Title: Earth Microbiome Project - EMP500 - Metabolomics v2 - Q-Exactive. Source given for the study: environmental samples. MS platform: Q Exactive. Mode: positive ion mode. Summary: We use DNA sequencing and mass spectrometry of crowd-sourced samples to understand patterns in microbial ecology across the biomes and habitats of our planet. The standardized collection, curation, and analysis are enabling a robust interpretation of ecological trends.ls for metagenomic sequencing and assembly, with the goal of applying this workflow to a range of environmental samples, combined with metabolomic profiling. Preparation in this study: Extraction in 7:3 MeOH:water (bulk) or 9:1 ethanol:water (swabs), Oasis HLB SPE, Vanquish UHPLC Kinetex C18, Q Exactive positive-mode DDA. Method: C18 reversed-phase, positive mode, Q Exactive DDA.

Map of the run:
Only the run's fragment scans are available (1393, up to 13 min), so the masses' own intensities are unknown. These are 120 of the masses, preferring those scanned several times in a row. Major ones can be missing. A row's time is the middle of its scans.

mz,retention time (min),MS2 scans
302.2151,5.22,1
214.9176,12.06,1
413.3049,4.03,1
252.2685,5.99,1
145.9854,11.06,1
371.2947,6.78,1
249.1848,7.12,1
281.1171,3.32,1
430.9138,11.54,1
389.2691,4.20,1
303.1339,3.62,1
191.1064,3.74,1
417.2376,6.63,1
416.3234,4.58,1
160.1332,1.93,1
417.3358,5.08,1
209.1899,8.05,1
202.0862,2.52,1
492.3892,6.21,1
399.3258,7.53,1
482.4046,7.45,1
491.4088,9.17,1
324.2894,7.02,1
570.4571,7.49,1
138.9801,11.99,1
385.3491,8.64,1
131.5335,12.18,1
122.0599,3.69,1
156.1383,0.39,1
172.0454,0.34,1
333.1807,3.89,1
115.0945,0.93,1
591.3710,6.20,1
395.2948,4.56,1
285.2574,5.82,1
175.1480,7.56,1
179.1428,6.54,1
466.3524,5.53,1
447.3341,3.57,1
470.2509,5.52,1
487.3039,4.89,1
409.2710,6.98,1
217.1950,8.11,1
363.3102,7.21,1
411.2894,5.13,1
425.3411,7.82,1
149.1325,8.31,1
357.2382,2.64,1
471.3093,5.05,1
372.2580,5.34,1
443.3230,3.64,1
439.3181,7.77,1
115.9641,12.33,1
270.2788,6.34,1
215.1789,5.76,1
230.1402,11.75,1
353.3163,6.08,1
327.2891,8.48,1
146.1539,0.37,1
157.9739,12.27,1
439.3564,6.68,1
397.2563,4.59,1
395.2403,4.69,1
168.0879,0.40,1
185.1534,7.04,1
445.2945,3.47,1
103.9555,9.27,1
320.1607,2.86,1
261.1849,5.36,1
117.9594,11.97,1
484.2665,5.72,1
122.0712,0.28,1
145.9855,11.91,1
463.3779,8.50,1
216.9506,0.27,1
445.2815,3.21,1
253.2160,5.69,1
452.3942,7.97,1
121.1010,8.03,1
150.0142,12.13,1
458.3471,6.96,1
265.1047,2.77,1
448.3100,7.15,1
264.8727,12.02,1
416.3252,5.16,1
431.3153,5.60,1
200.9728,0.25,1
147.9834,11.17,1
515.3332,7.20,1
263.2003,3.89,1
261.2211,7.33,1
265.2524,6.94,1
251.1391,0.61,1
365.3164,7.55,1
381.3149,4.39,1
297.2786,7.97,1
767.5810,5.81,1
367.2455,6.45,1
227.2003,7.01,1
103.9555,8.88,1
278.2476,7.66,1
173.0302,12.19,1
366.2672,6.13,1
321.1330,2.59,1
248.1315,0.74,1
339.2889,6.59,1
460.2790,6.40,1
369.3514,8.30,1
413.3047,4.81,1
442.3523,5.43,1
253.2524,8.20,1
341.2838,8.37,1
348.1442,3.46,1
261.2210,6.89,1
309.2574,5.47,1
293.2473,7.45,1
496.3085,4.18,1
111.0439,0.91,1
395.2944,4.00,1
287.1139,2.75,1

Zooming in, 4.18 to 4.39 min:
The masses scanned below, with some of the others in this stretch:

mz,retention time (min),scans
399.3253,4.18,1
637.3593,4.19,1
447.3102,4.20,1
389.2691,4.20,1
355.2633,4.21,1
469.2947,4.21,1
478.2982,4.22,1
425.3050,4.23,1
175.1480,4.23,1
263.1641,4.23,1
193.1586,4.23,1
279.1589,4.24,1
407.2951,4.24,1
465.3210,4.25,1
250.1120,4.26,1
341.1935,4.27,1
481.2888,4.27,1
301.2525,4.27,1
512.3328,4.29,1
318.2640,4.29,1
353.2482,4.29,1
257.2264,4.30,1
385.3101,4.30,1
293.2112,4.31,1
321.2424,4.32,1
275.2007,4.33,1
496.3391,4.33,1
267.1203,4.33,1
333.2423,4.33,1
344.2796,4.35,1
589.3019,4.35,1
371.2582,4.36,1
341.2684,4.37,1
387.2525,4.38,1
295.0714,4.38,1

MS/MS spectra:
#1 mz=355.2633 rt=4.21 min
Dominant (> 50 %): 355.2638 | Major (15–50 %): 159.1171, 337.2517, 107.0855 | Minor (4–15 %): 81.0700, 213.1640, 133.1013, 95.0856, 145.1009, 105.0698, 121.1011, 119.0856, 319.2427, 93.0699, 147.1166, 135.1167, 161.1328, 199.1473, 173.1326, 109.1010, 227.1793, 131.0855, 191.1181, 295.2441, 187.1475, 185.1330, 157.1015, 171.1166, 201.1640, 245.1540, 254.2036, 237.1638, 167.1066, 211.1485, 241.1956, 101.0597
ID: The ion is C24H35O2+.
Peak assignments: m/z 81.0700 C6H9+; m/z 93.0699 C7H9+; m/z 95.0856 C7H11+; m/z 101.0597 C5H9O2+; m/z 105.0698 C8H9+; m/z 107.0855 C8H11+; m/z 109.1010 C8H13+; m/z 119.0856 C9H11+; m/z 131.0855 C10H11+; m/z 133.1013 C10H13+; m/z 145.1009 C11H13+; m/z 147.1166 C11H15+; m/z 157.1015 C12H13+; m/z 159.1171 C12H15+; m/z 161.1328 C12H17+; m/z 167.1066 C10H15O2+; m/z 171.1166 C13H15+; m/z 173.1326 C13H17+; m/z 185.1330 C14H17+; m/z 187.1475 C14H19+; m/z 199.1473 C15H19+; m/z 201.1640 C15H21+; m/z 211.1485 C16H19+; m/z 213.1640 C16H21+; m/z 227.1793 C17H23+; m/z 237.1638 C18H21+; m/z 241.1956 C18H25+; m/z 245.1540 C16H21O2+; m/z 254.2036 C19H26+•; m/z 319.2427 C24H31+ loss of 2 H2O; m/z 337.2517 C24H33O+ loss of H2O; m/z 355.2638 precursor

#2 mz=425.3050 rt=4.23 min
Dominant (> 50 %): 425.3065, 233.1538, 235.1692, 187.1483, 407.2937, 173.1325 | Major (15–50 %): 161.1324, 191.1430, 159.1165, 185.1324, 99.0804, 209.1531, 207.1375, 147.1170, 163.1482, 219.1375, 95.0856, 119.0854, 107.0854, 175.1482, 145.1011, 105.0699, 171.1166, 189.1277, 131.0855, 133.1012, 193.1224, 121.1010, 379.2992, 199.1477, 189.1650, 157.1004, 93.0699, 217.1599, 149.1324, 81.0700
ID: The ion is C28H41O3+.
Peak assignments: m/z 81.0700 C6H9+; m/z 93.0699 C7H9+; m/z 95.0856 C7H11+; m/z 99.0804 C6H11O+; m/z 105.0699 C8H9+; m/z 107.0854 C8H11+; m/z 119.0854 C9H11+; m/z 131.0855 C10H11+; m/z 133.1012 C10H13+; m/z 145.1011 C11H13+; m/z 147.1170 C11H15+; m/z 149.1324 C11H17+; m/z 157.1004 C12H13+; m/z 159.1165 C12H15+; m/z 161.1324 C12H17+; m/z 163.1482 C12H19+; m/z 171.1166 C13H15+; m/z 173.1325 C13H17+; m/z 175.1482 C13H19+; m/z 185.1324 C14H17+; m/z 187.1483 C14H19+; m/z 189.1277 C13H17O+; m/z 191.1430 C13H19O+; m/z 193.1224 C12H17O2+; m/z 199.1477 C15H19+; m/z 207.1375 C13H19O2+; m/z 209.1531 C13H21O2+; m/z 219.1375 C14H19O2+; m/z 233.1538 C15H21O2+; m/z 235.1692 C15H23O2+; m/z 379.2992 C27H39O+ loss of CH2O2; m/z 407.2937 C28H39O2+ loss of H2O; m/z 425.3065 precursor

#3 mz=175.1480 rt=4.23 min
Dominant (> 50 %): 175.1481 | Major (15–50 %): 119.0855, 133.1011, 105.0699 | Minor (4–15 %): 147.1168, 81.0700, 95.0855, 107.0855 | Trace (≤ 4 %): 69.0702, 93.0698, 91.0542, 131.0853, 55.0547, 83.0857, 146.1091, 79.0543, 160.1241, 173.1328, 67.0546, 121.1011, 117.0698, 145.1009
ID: The ion is C13H19+.
Peak assignments: m/z 55.0547 C4H7+; m/z 69.0702 C5H9+; m/z 81.0700 C6H9+ loss of C7H10; m/z 91.0542 C7H7+ loss of C6H12; m/z 93.0698 C7H9+ loss of C6H10; m/z 95.0855 C7H11+ loss of C6H8; m/z 105.0699 C8H9+ loss of C5H10; m/z 107.0855 C8H11+ loss of C5H8; m/z 119.0855 C9H11+ loss of C4H8; m/z 131.0853 C10H11+ loss of C3H8; m/z 133.1011 C10H13+ loss of C3H6; m/z 147.1168 C11H15+ loss of C2H4; m/z 175.1481 precursor

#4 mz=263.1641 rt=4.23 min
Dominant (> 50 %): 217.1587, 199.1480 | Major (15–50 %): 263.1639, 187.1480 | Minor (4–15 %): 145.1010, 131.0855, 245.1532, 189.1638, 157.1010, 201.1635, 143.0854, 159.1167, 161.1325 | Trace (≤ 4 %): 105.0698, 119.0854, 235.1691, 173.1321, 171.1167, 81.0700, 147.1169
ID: C16H23O3+; most likely C16H22O3 as [M+H]+. No structure assigned.
Peak assignments: m/z 131.0855 C10H11+; m/z 143.0854 C11H11+; m/z 145.1010 C11H13+; m/z 157.1010 C12H13+; m/z 159.1167 C12H15+; m/z 161.1325 C12H17+; m/z 187.1480 C14H19+ loss of C2H4O3; m/z 189.1638 C14H21+ loss of C2H2O3; m/z 199.1480 C15H19+ loss of CH2O2 + H2O; m/z 201.1635 C15H21+ loss of CH2O3; m/z 217.1587 C15H21O+ loss of CH2O2; m/z 245.1532 C16H21O2+ loss of H2O; m/z 263.1639 precursor

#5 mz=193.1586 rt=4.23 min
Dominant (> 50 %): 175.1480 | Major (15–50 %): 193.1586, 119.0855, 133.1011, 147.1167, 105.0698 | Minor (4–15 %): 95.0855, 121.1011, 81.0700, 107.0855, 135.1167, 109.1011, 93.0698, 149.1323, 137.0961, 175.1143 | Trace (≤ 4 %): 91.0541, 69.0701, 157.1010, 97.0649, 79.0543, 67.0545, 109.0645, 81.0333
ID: The ion is C13H21O+.
Peak assignments: m/z 81.0700 C6H9+; m/z 93.0698 C7H9+; m/z 95.0855 C7H11+ loss of C6H10O; m/z 105.0698 C8H9+ loss of C5H12O; m/z 107.0855 C8H11+ loss of C5H10O; m/z 109.1011 C8H13+ loss of C5H8O; m/z 119.0855 C9H11+ loss of C4H10O; m/z 133.1011 C10H13+ loss of C3H8O; m/z 137.0961 C9H13O+ loss of C4H8; m/z 147.1167 C11H15+ loss of C2H6O; m/z 149.1323 C11H17+ loss of C2H4O; m/z 175.1480 C13H19+ loss of H2O; m/z 193.1586 precursor

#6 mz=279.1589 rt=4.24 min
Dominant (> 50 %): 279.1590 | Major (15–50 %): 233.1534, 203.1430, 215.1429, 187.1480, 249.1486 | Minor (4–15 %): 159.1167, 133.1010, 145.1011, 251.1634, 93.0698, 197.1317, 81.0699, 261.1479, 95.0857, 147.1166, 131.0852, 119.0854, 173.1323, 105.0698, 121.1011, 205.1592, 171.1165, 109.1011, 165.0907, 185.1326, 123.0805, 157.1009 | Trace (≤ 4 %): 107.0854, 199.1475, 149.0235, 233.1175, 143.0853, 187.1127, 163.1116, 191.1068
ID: C16H23O4+; most likely C16H22O4 as [M+H]+. No structure assigned.
Peak assignments: m/z 81.0699 C6H9+; m/z 93.0698 C7H9+; m/z 95.0857 C7H11+; m/z 105.0698 C8H9+; m/z 107.0854 C8H11+; m/z 109.1011 C8H13+; m/z 119.0854 C9H11+; m/z 123.0805 C8H11O+; m/z 131.0852 C10H11+; m/z 133.1010 C10H13+; m/z 143.0853 C11H11+; m/z 145.1011 C11H13+; m/z 147.1166 C11H15+; m/z 149.0235 C8H5O3+; m/z 157.1009 C12H13+; m/z 159.1167 C12H15+; m/z 163.1116 C11H15O+; m/z 165.0907 C10H13O2+; m/z 171.1165 C13H15+; m/z 173.1323 C13H17+; m/z 185.1326 C14H17+ loss of C2H6O4; m/z 187.1480 C14H19+ loss of C2H4O4; m/z 191.1068 C12H15O2+ loss of C4H8O2; m/z 197.1317 C15H17+; m/z 199.1475 C15H19+ loss of CH4O4; m/z 203.1430 C14H19O+ loss of C2H4O3; m/z 205.1592 C14H21O+ loss of C2H2O3; m/z 215.1429 C15H19O+ loss of CH2O2 + H2O; m/z 233.1175 C14H17O3+ loss of C2H6O; m/z 233.1534 C15H21O2+ loss of CH2O2; m/z 249.1486 C15H21O3+ loss of CH2O; m/z 251.1634 C15H23O3+ loss of CO; m/z 261.1479 C16H21O3+ loss of H2O; m/z 279.1590 precursor
Ranked candidates for C16H22O4 [M+H]+: C=C1C2C(=CCOC=O)CCC1(C)C(C)CC2OC=O, p=6%; Acrostalidic acid, CC1(C(=O)O)CCCC2(C)C3CC(=O)OCC3C=CC12, p=5%; CC1CC(OC=O)CC2(C)CC3OC(=O)C(C)C3C=C12, p=3%; O=CC(=O)C1CCC(C2CCC(C(=O)C=O)CC2)CC1, p=3%; none of these, p=83%

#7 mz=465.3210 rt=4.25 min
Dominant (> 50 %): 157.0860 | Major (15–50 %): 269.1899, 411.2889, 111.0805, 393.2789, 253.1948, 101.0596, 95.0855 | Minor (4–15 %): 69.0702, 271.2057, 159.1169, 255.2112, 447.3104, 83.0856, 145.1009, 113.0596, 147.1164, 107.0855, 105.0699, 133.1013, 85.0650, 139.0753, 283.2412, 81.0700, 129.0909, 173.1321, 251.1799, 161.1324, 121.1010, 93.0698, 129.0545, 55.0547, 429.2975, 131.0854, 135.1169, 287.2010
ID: The ion is C27H45O6+.
Peak assignments: m/z 55.0547 C4H7+; m/z 69.0702 C5H9+; m/z 81.0700 C6H9+; m/z 83.0856 C6H11+; m/z 85.0650 C5H9O+; m/z 93.0698 C7H9+; m/z 95.0855 C7H11+; m/z 101.0596 C5H9O2+; m/z 105.0699 C8H9+; m/z 107.0855 C8H11+; m/z 111.0805 C7H11O+; m/z 113.0596 C6H9O2+; m/z 129.0545 C6H9O3+; m/z 129.0909 C7H13O2+; m/z 131.0854 C10H11+; m/z 133.1013 C10H13+; m/z 139.0753 C8H11O2+; m/z 145.1009 C11H13+; m/z 147.1164 C11H15+; m/z 157.0860 C8H13O3+; m/z 159.1169 C12H15+; m/z 161.1324 C12H17+; m/z 173.1321 C13H17+; m/z 251.1799 C19H23+; m/z 253.1948 C19H25+; m/z 255.2112 C19H27+; m/z 271.2057 C19H27O+; m/z 283.2412 C21H31+; m/z 287.2010 C19H27O2+; m/z 393.2789 C27H37O2+; m/z 411.2889 C27H39O3+ loss of 3 H2O; m/z 447.3104 C27H43O5+ loss of H2O

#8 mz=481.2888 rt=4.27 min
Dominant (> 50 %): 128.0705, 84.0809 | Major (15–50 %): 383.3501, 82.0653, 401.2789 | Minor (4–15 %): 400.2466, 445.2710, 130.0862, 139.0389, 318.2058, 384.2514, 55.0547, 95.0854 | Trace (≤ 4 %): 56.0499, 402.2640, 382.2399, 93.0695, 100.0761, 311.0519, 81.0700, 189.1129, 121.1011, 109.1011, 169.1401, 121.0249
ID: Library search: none. No confident formula. Low-mass fragments fit 139.0389 C7H7O3+, 130.0862 C6H12NO2+, 128.0705 C6H10NO2+, 84.0809 C5H10N+, 82.0653 C5H8N+.

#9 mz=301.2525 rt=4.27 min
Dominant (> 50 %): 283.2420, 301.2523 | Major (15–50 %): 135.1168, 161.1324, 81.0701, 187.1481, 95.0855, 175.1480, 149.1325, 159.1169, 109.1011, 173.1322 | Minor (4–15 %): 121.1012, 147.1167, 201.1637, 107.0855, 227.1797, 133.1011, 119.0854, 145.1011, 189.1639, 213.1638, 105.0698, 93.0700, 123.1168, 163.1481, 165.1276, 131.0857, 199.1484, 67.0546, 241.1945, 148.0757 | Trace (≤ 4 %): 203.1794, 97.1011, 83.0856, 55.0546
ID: The ion is C21H33O+. Likely class: Steroids and steroid derivatives.
Peak assignments: m/z 67.0546 C5H7+; m/z 81.0701 C6H9+; m/z 93.0700 C7H9+; m/z 95.0855 C7H11+; m/z 105.0698 C8H9+; m/z 107.0855 C8H11+; m/z 109.1011 C8H13+; m/z 119.0854 C9H11+; m/z 123.1168 C9H15+; m/z 131.0857 C10H11+; m/z 133.1011 C10H13+; m/z 145.1011 C11H13+; m/z 147.1167 C11H15+; m/z 149.1325 C11H17+; m/z 159.1169 C12H15+; m/z 161.1324 C12H17+; m/z 163.1481 C12H19+; m/z 165.1276 C11H17O+; m/z 173.1322 C13H17+; m/z 175.1480 C13H19+; m/z 187.1481 C14H19+; m/z 189.1639 C14H21+; m/z 199.1484 C15H19+; m/z 201.1637 C15H21+; m/z 213.1638 C16H21+ loss of C5H12O; m/z 227.1797 C17H23+ loss of C4H10O; m/z 241.1945 C18H25+ loss of C3H8O; m/z 283.2420 C21H31+ loss of H2O; m/z 301.2523 precursor

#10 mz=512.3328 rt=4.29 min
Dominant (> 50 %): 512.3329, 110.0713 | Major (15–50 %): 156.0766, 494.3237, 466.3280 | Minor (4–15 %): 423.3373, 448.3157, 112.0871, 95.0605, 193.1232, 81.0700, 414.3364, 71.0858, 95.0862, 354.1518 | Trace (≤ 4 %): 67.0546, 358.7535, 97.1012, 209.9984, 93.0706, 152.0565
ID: C26H46N3O7+; most likely C26H45N3O7 as [M+H]+. No structure assigned.
Peak assignments: m/z 67.0546 C5H7+; m/z 71.0858 C5H11+; m/z 81.0700 C6H9+; m/z 93.0706 C7H9+; m/z 95.0605 C5H7N2+; m/z 95.0862 C7H11+; m/z 97.1012 C7H13+; m/z 110.0713 C5H8N3+; m/z 112.0871 C5H10N3+; m/z 156.0766 C6H10N3O2+; m/z 448.3157 C25H42N3O4+ loss of CH2O2 + H2O; m/z 466.3280 C25H44N3O5+ loss of CH2O2; m/z 494.3237 C26H44N3O6+ loss of H2O; m/z 512.3329 precursor

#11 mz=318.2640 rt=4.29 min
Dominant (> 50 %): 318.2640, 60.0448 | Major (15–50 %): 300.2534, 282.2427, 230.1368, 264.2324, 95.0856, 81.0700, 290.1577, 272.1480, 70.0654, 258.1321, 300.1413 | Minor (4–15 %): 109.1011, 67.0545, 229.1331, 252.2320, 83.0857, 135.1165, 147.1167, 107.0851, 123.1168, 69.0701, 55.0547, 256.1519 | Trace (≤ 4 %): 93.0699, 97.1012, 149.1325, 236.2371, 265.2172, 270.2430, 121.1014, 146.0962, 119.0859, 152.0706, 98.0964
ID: A weak lead: Cer 17:0;O3, C17H35NO4, [M+H]+.
Peak assignments: m/z 55.0547 C4H7+; m/z 60.0448 C2H6NO+; m/z 67.0545 C5H7+; m/z 69.0701 C5H9+; m/z 70.0654 C4H8N+; m/z 81.0700 C6H9+; m/z 83.0857 C6H11+; m/z 93.0699 C7H9+; m/z 95.0856 C7H11+; m/z 97.1012 C7H13+; m/z 107.0851 C8H11+; m/z 109.1011 C8H13+; m/z 123.1168 C9H15+; m/z 146.0962 C10H12N+; m/z 147.1167 C11H15+; m/z 149.1325 C11H17+; m/z 236.2371 C16H30N+; m/z 252.2320 C16H30NO+; m/z 264.2324 C17H30NO+ loss of 3 H2O; m/z 270.2430 C16H32NO2+ loss of CH4O2; m/z 282.2427 C17H32NO2+ loss of 2 H2O; m/z 300.2534 C17H34NO3+ loss of H2O; m/z 318.2640 precursor

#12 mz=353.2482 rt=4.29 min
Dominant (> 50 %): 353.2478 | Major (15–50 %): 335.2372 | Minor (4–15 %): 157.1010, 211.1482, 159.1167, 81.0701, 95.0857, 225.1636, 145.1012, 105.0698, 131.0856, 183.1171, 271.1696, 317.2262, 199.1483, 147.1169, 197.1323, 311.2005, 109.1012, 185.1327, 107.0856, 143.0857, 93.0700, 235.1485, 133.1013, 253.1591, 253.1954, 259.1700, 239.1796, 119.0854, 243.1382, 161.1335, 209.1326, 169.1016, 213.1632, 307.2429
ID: The ion is C24H33O2+. Likely class: Steroids and steroid derivatives.
Peak assignments: m/z 81.0701 C6H9+; m/z 93.0700 C7H9+; m/z 95.0857 C7H11+; m/z 105.0698 C8H9+; m/z 107.0856 C8H11+; m/z 109.1012 C8H13+; m/z 119.0854 C9H11+; m/z 131.0856 C10H11+; m/z 133.1013 C10H13+; m/z 143.0857 C11H11+; m/z 145.1012 C11H13+; m/z 147.1169 C11H15+; m/z 157.1010 C12H13+; m/z 159.1167 C12H15+; m/z 169.1016 C13H13+; m/z 183.1171 C14H15+; m/z 185.1327 C14H17+; m/z 197.1323 C15H17+; m/z 199.1483 C15H19+; m/z 209.1326 C16H17+; m/z 211.1482 C16H19+; m/z 213.1632 C16H21+; m/z 225.1636 C17H21+; m/z 235.1485 C18H19+; m/z 239.1796 C18H23+; m/z 243.1382 C16H19O2+; m/z 253.1591 C18H21O+; m/z 253.1954 C19H25+; m/z 259.1700 C17H23O2+ loss of C7H10; m/z 271.1696 C18H23O2+ loss of C6H10; m/z 311.2005 C21H27O2+ loss of C3H6; m/z 317.2262 C24H29+ loss of 2 H2O; m/z 335.2372 C24H31O+ loss of H2O; m/z 353.2478 precursor

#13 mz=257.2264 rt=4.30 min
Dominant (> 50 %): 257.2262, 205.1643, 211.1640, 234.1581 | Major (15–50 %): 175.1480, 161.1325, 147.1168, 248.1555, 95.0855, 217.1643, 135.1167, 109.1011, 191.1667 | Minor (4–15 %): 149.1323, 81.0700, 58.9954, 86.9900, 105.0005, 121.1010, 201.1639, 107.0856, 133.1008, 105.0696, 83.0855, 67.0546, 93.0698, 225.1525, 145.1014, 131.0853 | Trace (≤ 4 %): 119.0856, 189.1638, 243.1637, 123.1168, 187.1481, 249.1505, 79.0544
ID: C19H29+; most likely C19H32O2 as [M+H-2H2O]+. No structure assigned. Much of the strong signal is not assigned to this ion.

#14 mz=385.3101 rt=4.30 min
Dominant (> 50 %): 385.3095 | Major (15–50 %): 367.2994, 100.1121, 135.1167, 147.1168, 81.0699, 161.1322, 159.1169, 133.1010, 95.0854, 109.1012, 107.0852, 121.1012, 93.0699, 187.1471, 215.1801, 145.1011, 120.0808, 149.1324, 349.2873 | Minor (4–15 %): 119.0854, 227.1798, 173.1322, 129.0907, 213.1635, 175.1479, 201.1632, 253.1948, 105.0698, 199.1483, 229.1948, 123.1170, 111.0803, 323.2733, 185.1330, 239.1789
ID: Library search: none. No confident formula. Losses from the precursor: H2O to 367.2994. Low-mass fragments fit 173.1322 C13H17+, 161.1322 C12H17+, 159.1169 C12H15+, 149.1324 C11H17+, 147.1168 C11H15+, 145.1011 C11H13+, 133.1010 C10H13+, 129.0907 C7H13O2+, 123.1170 C9H15+, 120.0808 C8H10N+, 119.0854 C9H11+, 111.0803 C7H11O+, 109.1012 C8H13+, 107.0852 C8H11+, 105.0698 C8H9+, 100.1121 C6H14N+, 95.0854 C7H11+, 93.0699 C7H9+, 81.0699 C6H9+.

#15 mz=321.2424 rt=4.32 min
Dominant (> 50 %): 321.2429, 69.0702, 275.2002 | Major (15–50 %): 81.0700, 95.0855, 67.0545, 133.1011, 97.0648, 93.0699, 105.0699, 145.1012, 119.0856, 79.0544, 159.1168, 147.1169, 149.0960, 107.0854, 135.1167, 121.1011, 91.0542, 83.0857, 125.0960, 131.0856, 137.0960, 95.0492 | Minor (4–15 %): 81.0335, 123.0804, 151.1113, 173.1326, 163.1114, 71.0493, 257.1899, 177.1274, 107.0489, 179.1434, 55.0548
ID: A weak lead: FA 18:4;O ethyl ester, C20H32O3, [M+H]+.
Peak assignments: m/z 55.0548 C4H7+; m/z 67.0545 C5H7+; m/z 69.0702 C5H9+; m/z 71.0493 C4H7O+; m/z 79.0544 C6H7+; m/z 81.0335 C5H5O+; m/z 81.0700 C6H9+; m/z 83.0857 C6H11+; m/z 91.0542 C7H7+; m/z 93.0699 C7H9+; m/z 95.0492 C6H7O+; m/z 95.0855 C7H11+; m/z 97.0648 C6H9O+; m/z 105.0699 C8H9+; m/z 107.0489 C7H7O+; m/z 107.0854 C8H11+; m/z 119.0856 C9H11+; m/z 123.0804 C8H11O+; m/z 125.0960 C8H13O+; m/z 131.0856 C10H11+; m/z 133.1011 C10H13+; m/z 137.0960 C9H13O+; m/z 145.1012 C11H13+; m/z 147.1169 C11H15+; m/z 149.0960 C10H13O+; m/z 151.1113 C10H15O+; m/z 159.1168 C12H15+; m/z 163.1114 C11H15O+; m/z 173.1326 C13H17+; m/z 177.1274 C12H17O+; m/z 179.1434 C12H19O+; m/z 257.1899 C18H25O+; m/z 275.2002 C18H27O2+ loss of C2H6O; m/z 321.2429 precursor

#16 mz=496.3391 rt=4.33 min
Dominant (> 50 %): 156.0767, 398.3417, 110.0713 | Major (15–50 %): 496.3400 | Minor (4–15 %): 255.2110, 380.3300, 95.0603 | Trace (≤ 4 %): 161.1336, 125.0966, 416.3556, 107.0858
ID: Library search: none. No confident formula. Low-mass fragments fit 156.0767 C6H10N3O2+, 110.0713 C5H8N3+.

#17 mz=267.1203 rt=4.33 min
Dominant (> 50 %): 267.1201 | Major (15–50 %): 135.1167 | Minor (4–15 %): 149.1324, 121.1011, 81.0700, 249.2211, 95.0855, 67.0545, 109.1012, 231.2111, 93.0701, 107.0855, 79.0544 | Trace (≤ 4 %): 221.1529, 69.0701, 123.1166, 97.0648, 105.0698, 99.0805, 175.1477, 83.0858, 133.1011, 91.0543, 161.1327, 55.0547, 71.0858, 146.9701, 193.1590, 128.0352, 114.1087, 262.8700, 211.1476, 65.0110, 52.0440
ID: Best ion formula, uncertain: C12H20NaO5+. This spectrum alone may not be enough to confirm it.
Peak assignments: m/z 55.0547 C4H7+; m/z 67.0545 C5H7+; m/z 69.0701 C5H9+; m/z 71.0858 C5H11+; m/z 79.0544 C6H7+; m/z 81.0700 C6H9+; m/z 83.0858 C6H11+; m/z 91.0543 C7H7+; m/z 93.0701 C7H9+; m/z 95.0855 C7H11+; m/z 97.0648 C6H9O+; m/z 99.0805 C6H11O+; m/z 105.0698 C8H9+; m/z 107.0855 C8H11+; m/z 109.1012 C8H13+; m/z 123.1166 C9H15+; m/z 133.1011 C10H13+; m/z 149.1324 C11H17+; m/z 267.1201 precursor

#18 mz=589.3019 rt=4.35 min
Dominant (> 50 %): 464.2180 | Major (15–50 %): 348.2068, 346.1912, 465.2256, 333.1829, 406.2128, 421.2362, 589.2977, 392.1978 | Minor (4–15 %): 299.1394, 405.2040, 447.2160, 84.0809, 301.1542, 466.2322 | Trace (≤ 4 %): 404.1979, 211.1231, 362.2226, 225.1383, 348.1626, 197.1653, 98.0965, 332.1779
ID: C33H41N4O6+; most likely C33H40N4O6 as [M+H]+. No structure assigned. Likely class: Tetrapyrroles and derivatives.
Peak assignments: m/z 84.0809 C5H10N+; m/z 299.1394 C17H19N2O3+; m/z 301.1542 C17H21N2O3+; m/z 333.1829 C21H23N3O+•; m/z 346.1912 C22H24N3O+; m/z 348.2068 C22H26N3O+; m/z 405.2040 C24H27N3O3+•; m/z 406.2128 C24H28N3O3+; m/z 421.2362 C27H33O4+; m/z 447.2160 C28H31O5+; m/z 464.2180 C26H30N3O5+; m/z 466.2322 C26H32N3O5+; m/z 589.2977 precursor
Ranked candidates for C33H40N4O6 [M+H]+: CC=C1C(=CC2=NC(=Cc3[nH]c(CC4NC(=O)C(CC)=C4C)c(C)c3CCC(=O)O)C(CCC(=O)O)=C2C)NC(=O)C1C (in silico), p=10%; none of these, p=90%

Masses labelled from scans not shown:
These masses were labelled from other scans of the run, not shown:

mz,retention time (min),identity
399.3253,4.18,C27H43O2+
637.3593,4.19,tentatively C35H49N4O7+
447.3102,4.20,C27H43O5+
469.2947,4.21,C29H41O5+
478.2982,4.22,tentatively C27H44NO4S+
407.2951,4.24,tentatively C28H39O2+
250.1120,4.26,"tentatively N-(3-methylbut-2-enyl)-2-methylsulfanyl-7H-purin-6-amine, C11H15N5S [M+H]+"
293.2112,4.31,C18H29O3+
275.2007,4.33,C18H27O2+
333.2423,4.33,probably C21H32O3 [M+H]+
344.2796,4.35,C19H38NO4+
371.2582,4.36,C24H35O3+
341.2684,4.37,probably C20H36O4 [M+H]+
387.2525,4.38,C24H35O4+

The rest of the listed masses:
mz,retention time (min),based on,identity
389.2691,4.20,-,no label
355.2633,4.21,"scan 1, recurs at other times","C24H35O2+ (perhaps background, or a peak's tail)"
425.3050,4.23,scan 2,C28H41O3+
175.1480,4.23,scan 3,C13H19+
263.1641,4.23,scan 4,probably C16H22O3 [M+H]+
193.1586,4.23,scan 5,C13H21O+
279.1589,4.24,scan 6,probably C16H22O4 [M+H]+
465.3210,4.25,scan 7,C27H45O6+
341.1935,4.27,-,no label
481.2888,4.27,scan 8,no label
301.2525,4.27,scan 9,C21H33O+
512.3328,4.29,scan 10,probably C26H45N3O7 [M+H]+
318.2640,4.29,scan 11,"tentatively Cer 17:0;O3, C17H35NO4 [M+H]+"
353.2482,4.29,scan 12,C24H33O2+
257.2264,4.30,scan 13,probably C19H32O2 [M+H-2H2O]+ (the spectrum may be mixed)
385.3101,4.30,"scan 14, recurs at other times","no label (perhaps background, or a peak's tail)"
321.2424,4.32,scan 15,"tentatively FA 18:4;O ethyl ester, C20H32O3 [M+H]+"
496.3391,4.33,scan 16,no label
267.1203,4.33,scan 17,tentatively C12H20NaO5+
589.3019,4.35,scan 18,probably C33H40N4O6 [M+H]+
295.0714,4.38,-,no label